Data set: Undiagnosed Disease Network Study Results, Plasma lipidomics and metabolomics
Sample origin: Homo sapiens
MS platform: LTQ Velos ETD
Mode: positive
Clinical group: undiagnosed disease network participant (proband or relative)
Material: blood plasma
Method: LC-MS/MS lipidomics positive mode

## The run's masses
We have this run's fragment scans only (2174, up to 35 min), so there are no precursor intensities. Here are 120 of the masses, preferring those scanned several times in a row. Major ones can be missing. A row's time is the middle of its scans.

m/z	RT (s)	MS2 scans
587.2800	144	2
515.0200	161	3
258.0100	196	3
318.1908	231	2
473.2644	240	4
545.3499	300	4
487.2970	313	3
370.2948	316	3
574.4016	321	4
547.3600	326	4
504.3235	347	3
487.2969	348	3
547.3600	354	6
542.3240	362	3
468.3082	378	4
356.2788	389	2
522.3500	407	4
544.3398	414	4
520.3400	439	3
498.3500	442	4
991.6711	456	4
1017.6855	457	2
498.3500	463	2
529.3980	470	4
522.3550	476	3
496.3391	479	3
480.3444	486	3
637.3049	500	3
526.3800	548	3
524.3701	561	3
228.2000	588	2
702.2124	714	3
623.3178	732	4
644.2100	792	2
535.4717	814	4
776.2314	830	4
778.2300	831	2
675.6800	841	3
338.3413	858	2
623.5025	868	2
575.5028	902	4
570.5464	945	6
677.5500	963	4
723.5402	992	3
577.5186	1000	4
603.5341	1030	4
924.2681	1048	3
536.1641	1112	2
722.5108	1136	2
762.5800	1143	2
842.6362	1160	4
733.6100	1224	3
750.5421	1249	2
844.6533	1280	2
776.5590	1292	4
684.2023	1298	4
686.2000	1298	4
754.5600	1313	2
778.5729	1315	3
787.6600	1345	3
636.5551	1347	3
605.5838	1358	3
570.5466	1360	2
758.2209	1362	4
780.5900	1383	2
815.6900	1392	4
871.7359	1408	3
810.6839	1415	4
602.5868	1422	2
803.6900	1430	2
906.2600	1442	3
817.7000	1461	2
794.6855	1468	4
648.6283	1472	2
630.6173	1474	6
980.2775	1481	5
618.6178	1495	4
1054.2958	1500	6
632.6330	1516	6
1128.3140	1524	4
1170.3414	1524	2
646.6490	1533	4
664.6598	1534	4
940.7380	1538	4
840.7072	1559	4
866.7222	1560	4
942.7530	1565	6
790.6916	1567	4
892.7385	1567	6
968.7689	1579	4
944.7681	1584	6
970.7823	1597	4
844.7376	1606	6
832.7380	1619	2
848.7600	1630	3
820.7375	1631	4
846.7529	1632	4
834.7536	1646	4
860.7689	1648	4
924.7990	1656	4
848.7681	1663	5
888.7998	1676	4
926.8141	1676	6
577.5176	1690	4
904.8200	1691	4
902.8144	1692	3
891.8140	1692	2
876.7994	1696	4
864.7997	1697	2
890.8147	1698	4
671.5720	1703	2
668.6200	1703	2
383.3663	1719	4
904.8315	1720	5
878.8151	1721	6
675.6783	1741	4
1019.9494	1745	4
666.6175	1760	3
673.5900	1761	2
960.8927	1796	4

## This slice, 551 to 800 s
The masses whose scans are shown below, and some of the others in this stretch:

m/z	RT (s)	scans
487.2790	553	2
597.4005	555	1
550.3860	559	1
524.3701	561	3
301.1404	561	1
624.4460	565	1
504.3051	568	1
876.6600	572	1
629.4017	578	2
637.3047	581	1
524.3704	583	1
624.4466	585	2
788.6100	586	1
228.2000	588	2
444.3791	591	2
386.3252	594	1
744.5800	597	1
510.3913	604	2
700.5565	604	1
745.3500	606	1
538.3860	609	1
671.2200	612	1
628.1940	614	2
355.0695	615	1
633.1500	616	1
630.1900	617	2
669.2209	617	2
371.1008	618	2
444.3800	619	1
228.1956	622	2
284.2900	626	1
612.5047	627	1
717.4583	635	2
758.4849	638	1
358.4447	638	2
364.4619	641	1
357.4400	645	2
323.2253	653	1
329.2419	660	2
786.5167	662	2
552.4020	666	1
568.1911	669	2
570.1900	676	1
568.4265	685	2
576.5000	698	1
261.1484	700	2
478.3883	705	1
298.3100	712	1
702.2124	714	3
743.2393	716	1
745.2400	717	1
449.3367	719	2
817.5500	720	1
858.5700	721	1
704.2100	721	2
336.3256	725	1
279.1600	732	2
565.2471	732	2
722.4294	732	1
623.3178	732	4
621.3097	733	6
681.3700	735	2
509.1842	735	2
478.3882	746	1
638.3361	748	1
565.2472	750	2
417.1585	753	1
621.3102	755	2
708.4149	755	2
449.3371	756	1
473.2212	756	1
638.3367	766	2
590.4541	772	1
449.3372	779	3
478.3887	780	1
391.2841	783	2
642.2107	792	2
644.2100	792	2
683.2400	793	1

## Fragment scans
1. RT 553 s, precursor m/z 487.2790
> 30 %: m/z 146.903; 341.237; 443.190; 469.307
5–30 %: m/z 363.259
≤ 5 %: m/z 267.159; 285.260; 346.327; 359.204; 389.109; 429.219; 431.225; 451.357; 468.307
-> Tentative composition C23H45NaO7P+. A better scan would help confirm this.

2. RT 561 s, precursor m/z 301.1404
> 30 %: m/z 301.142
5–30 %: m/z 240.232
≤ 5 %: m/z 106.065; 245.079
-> Tentative composition C16H22NaO4+.

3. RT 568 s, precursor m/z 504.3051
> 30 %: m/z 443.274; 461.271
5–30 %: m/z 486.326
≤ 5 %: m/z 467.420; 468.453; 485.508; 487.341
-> Composition C23H48NNaO7P+; not identified further. A better scan would help confirm this. Some main peaks are unassigned, so the spectrum may be mixed.

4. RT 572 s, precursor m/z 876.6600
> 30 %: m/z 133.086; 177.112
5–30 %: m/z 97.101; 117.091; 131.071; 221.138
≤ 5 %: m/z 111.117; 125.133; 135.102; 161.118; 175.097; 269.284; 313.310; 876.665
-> Ion C44H94NO15+, likely [M+NH4]+ of C44H90O15; structure open. Class: Organooxygen compounds.
Peaks:
876.665 = C44H94NO15+ (precursor)
313.310 = C20H41O2+
221.138 = C10H21O5+
177.112 = C8H17O4+
175.097 = C8H15O4+
133.086 = C6H13O3+
131.071 = C6H11O3+
117.091 = C6H13O2+
111.117 = C8H15+
97.101 = C7H13+
Chance of each structure for C44H90O15 [M+NH4]+:
48% CCCCCCCCCCCCCCCCOCCOCCOCCOCCOCCOCCOCCOCCOCCOCCOCCOCCOCCOCCO
52% none of these

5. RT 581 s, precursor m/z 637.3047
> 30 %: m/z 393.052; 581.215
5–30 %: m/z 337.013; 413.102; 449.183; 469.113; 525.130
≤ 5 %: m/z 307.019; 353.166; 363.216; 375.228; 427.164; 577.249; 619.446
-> Tentative composition C33H51O8P2+. A better scan would help confirm this. Some main peaks are unassigned, so the spectrum may be mixed.

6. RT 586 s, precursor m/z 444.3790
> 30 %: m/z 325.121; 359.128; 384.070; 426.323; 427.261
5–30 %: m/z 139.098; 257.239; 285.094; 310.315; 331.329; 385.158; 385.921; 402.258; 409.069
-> Likely siloxane background ion. A better scan would help confirm this.

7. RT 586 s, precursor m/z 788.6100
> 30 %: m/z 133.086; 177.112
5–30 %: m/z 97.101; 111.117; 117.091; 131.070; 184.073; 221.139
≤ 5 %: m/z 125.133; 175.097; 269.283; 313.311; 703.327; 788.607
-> Tentatively CCCCCCCCCCCCCCCCOCCOCCOCCOCCOCCOCCOCCOCCOCCOCCOCCOCCO or a related isomer (C40H82O13, [M+NH4]+). Class: Organooxygen compounds.
Peaks:
788.607 = C40H86NO13+ (precursor)
313.311 = C20H41O2+
221.139 = C10H21O5+
177.112 = C8H17O4+
133.086 = C6H13O3+
131.070 = C6H11O3+
117.091 = C6H13O2+
111.117 = C8H15+
97.101 = C7H13+

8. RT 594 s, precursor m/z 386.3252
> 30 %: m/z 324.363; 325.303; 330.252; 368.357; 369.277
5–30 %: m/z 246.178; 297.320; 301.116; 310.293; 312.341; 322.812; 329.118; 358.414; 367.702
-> Tentative composition C22H44NO4+. A better scan would help confirm this. Some main peaks are unassigned, so the spectrum may be mixed.

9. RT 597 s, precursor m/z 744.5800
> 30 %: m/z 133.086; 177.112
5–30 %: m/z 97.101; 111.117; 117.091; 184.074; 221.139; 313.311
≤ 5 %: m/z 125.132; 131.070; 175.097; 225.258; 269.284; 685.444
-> Tentatively CCCCCCCCCCCCCCCCOCCOCCOCCOCCOCCOCCOCCOCCOCCOCCOCCO or a related isomer (C38H78O12, [M+NH4]+). Class: Organooxygen compounds.
Peaks:
313.311 = C20H41O2+
221.139 = C10H21O5+
177.112 = C8H17O4+
133.086 = C6H13O3+
131.070 = C6H11O3+
117.091 = C6H13O2+
111.117 = C8H15+
97.101 = C7H13+

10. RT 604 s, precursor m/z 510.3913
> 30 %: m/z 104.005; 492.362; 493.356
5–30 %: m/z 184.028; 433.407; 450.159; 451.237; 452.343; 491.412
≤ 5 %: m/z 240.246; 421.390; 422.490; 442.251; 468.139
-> Tentative composition C26H57NO6P+. A better scan would help confirm this.

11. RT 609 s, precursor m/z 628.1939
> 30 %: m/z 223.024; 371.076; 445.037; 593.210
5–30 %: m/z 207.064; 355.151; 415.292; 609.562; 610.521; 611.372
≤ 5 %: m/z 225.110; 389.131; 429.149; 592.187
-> Likely siloxane background ion. A better scan would help confirm this.

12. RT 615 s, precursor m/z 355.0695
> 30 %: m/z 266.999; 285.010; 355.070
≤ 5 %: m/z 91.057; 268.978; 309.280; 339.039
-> Likely siloxane background ion.

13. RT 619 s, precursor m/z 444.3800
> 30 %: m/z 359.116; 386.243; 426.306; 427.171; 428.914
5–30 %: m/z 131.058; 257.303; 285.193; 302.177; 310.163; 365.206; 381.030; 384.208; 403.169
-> Likely siloxane background ion. A better scan would help confirm this.

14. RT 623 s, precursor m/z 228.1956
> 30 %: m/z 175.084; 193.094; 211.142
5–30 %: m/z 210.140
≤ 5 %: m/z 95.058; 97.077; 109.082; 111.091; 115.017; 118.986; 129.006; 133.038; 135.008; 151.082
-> Tentative composition C13H26NO2+. A better scan would help confirm this. Some main peaks are unassigned, so the spectrum may be mixed.

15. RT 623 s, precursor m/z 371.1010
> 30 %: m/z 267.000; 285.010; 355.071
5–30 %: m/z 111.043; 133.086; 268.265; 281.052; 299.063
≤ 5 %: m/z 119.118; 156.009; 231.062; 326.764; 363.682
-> Likely siloxane background ion. A better scan would help confirm this.

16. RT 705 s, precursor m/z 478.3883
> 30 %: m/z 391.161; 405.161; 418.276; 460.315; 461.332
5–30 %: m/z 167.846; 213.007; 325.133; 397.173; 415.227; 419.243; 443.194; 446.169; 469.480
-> Tentative composition C29H52NO4+. A better scan would help confirm this. Some main peaks are unassigned, so the spectrum may be mixed.

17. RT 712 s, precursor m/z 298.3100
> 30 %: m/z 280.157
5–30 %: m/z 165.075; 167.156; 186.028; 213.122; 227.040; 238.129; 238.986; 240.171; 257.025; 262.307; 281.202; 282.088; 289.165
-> Tentative composition C19H40NO+. Some main peaks are unassigned, so the spectrum may be mixed.

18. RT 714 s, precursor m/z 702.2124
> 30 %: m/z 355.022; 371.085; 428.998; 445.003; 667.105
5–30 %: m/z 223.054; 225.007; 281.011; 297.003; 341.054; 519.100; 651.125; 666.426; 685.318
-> Likely siloxane background ion. A better scan would help confirm this.

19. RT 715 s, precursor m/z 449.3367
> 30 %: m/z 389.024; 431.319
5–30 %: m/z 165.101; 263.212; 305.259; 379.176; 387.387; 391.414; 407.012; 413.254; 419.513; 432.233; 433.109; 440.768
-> Tentative composition C26H45N2O4+. A better scan would help confirm this. Some main peaks are unassigned, so the spectrum may be mixed.

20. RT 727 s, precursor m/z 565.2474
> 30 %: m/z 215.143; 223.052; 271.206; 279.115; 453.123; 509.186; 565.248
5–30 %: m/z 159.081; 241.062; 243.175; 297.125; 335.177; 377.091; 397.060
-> Tentative composition C29H43O7P2+.
Peaks:
565.248 = C29H43O7P2+ (precursor)
509.186 = C25H35O7P2+ (C4H8 lost)
453.123 = C21H27O7P2+
397.060 = C17H19O7P2+
377.091 = C15H23O7P2+
335.177 = C19H28O3P+
297.125 = C15H22O4P+
279.115 = C15H20O3P+
271.206 = C19H27O+
243.175 = C17H23O+
241.062 = C11H14O4P+
223.052 = C11H12O3P+
215.143 = C15H19O+
159.081 = C11H11O+

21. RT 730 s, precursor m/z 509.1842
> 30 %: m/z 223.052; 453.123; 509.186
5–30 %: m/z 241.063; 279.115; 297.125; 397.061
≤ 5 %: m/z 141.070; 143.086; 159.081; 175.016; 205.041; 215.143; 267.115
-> Likely metal adduct ion.

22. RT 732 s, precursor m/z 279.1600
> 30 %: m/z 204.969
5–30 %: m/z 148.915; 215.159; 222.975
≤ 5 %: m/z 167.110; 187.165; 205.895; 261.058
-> Composition C16H23O4+; not identified further. A better scan would help confirm this. Some main peaks are unassigned, so the spectrum may be mixed.

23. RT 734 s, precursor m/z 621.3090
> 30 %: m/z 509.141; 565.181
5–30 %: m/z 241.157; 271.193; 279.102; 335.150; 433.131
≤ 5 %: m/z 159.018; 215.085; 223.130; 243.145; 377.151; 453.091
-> Composition C33H51O7P2+; not identified further. A better scan would help confirm this. Some main peaks are unassigned, so the spectrum may be mixed.

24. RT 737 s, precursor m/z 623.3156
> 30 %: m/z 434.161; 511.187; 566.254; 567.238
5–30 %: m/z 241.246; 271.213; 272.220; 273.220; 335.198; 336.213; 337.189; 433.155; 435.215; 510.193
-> Tentative composition C33H51O7P2+. The selected precursor is its M+2 isotope peak.

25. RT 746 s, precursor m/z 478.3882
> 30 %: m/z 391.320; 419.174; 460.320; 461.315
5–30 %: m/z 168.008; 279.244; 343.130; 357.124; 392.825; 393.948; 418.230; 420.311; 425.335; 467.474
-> Tentative composition C29H52NO4+. Some main peaks are unassigned, so the spectrum may be mixed.

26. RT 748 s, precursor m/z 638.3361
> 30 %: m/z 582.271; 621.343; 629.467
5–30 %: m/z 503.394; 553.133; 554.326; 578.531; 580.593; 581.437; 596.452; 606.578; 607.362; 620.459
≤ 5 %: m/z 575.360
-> Tentative composition C33H54NO7P2+. Another ion of the same compound would help confirm this. Some main peaks are unassigned, so the spectrum may be mixed.

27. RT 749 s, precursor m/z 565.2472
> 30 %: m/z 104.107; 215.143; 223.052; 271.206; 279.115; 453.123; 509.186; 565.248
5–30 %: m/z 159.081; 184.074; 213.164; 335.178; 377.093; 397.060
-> Tentative composition C29H43O7P2+.
Peaks:
565.248 = C29H43O7P2+ (precursor)
509.186 = C25H35O7P2+ (C4H8 lost)
453.123 = C21H27O7P2+
397.060 = C17H19O7P2+
377.093 = C15H23O7P2+
335.178 = C19H28O3P+
279.115 = C15H20O3P+
271.206 = C19H27O+
223.052 = C11H12O3P+
215.143 = C15H19O+
213.164 = C16H21+
159.081 = C11H11O+

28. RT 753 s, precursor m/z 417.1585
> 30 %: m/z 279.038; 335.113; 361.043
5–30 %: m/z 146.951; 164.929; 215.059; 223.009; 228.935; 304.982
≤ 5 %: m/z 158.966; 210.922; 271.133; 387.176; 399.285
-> Tentative composition C19H31O6P2+. A better scan would help confirm this. Some main peaks are unassigned, so the spectrum may be mixed.

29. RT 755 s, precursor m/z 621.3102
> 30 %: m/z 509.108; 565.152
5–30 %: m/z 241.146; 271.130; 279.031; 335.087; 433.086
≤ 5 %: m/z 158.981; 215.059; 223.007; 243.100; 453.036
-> Composition C33H51O7P2+; not identified further. A better scan would help confirm this. Some main peaks are unassigned, so the spectrum may be mixed.

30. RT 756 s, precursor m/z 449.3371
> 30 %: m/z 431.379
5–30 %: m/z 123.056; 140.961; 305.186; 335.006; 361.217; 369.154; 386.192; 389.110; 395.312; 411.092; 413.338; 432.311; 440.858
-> Tentative composition C26H45N2O4+. A better scan would help confirm this. Some main peaks are unassigned, so the spectrum may be mixed.

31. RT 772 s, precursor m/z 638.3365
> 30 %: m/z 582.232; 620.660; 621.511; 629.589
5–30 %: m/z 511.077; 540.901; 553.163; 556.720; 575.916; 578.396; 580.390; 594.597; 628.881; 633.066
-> Tentative composition C33H54NO7P2+. Another ion of the same compound would help confirm this. Some main peaks are unassigned, so the spectrum may be mixed.

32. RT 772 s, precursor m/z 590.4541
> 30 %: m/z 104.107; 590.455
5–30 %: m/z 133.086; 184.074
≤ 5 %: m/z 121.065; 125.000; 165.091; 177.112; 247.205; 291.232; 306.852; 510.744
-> A weak lead: LPC O-24:2, C32H64NO6P, [M+H]+.
Peaks:
590.455 = C32H65NO6P+ (precursor)
291.232 = C19H31O2+
184.074 = C5H15NO4P+
125.000 = C2H6O4P+
104.107 = C5H14NO+

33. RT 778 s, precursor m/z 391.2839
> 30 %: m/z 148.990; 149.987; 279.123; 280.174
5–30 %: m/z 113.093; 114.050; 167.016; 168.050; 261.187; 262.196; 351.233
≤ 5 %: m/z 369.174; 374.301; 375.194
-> Tentative composition C24H39O4+. A better scan would help confirm this. Some main peaks are unassigned, so the spectrum may be mixed.

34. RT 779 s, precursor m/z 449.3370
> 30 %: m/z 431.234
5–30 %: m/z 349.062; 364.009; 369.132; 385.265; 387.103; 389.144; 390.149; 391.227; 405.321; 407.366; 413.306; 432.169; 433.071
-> Tentative composition C26H45N2O4+. A better scan would help confirm this. Some main peaks are unassigned, so the spectrum may be mixed.

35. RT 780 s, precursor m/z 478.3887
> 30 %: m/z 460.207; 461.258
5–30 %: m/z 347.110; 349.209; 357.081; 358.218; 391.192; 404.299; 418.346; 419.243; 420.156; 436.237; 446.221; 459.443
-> Tentative composition C29H52NO4+. Some main peaks are unassigned, so the spectrum may be mixed.

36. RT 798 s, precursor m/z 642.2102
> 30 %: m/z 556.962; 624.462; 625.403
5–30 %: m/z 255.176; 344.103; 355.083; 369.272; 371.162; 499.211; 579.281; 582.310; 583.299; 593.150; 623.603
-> Likely siloxane background ion. A better scan would help confirm this.

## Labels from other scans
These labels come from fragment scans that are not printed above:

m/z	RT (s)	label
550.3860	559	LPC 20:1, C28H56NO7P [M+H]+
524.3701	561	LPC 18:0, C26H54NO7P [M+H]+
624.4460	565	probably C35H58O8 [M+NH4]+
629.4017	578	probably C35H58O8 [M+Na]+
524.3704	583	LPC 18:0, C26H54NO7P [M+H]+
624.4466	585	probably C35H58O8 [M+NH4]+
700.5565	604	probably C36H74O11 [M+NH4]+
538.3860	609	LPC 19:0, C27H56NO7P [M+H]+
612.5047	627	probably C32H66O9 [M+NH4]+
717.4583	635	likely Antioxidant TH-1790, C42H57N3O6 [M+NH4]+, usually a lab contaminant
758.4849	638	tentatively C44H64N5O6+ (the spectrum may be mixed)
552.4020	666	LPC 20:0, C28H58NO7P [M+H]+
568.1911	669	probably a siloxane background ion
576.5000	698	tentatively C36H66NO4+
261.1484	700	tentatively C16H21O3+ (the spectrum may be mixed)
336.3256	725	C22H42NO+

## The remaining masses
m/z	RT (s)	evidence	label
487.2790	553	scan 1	tentatively C23H45NaO7P+
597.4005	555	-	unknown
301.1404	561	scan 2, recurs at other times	tentatively C16H22NaO4+ (perhaps background, or a peak's tail)
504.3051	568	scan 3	probably C23H48NNaO7P+ (the spectrum may be mixed)
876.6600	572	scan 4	probably C44H90O15 [M+NH4]+
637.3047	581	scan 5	tentatively C33H51O8P2+ (the spectrum may be mixed)
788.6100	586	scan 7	tentatively CCCCCCCCCCCCCCCCOCCOCCOCCOCCOCCOCCOCCOCCOCCOCCOCCOCCO or an isomer, C40H82O13 [M+NH4]+, usually a lab contaminant
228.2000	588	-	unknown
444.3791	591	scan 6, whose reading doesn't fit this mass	unknown
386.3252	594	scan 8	tentatively C22H44NO4+ (the spectrum may be mixed)
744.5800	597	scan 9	tentatively CCCCCCCCCCCCCCCCOCCOCCOCCOCCOCCOCCOCCOCCOCCOCCOCCO or an isomer, C38H78O12 [M+NH4]+, usually a lab contaminant
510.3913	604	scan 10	tentatively C26H57NO6P+
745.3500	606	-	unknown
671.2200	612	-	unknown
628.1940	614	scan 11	probably a siloxane background ion
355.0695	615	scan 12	probably a siloxane background ion
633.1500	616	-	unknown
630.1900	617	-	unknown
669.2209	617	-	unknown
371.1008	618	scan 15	probably a siloxane background ion
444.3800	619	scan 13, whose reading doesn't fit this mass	unknown
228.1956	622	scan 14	tentatively C13H26NO2+ (the spectrum may be mixed)
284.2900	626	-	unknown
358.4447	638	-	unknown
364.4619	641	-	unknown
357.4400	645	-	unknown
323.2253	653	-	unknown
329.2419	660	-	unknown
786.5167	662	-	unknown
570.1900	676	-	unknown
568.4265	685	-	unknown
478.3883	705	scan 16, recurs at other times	tentatively C29H52NO4+ (the spectrum may be mixed) (perhaps background, or a peak's tail)
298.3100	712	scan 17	tentatively C19H40NO+ (the spectrum may be mixed)
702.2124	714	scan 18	probably a siloxane background ion
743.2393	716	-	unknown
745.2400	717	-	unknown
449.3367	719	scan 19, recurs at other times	tentatively C26H45N2O4+ (the spectrum may be mixed) (perhaps background, or a peak's tail)
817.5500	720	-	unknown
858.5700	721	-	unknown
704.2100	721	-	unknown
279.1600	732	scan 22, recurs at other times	probably C16H23O4+ (the spectrum may be mixed) (perhaps background, or a peak's tail)
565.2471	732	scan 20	tentatively C29H43O7P2+
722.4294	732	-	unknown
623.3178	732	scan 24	perhaps an isotope peak of C33H51O7P2+
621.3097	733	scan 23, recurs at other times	probably C33H51O7P2+ (the spectrum may be mixed) (perhaps background, or a peak's tail)
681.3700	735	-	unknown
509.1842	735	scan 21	probably a metal adduct ion
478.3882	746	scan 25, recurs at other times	tentatively C29H52NO4+ (the spectrum may be mixed) (perhaps background, or a peak's tail)
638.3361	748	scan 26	tentatively C33H54NO7P2+ (the spectrum may be mixed)
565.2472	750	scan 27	tentatively C29H43O7P2+
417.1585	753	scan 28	tentatively C19H31O6P2+ (the spectrum may be mixed)
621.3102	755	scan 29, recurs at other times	probably C33H51O7P2+ (the spectrum may be mixed) (perhaps background, or a peak's tail)
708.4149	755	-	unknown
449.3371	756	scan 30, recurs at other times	tentatively C26H45N2O4+ (the spectrum may be mixed) (perhaps background, or a peak's tail)
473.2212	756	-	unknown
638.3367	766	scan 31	tentatively C33H54NO7P2+ (the spectrum may be mixed)
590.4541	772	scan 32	tentatively LPC O-24:2, C32H64NO6P [M+H]+
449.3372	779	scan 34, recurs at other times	tentatively C26H45N2O4+ (the spectrum may be mixed) (perhaps background, or a peak's tail)
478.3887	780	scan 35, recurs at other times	tentatively C29H52NO4+ (the spectrum may be mixed) (perhaps background, or a peak's tail)
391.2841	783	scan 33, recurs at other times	tentatively C24H39O4+ (the spectrum may be mixed) (perhaps background, or a peak's tail)
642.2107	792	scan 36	probably a siloxane background ion
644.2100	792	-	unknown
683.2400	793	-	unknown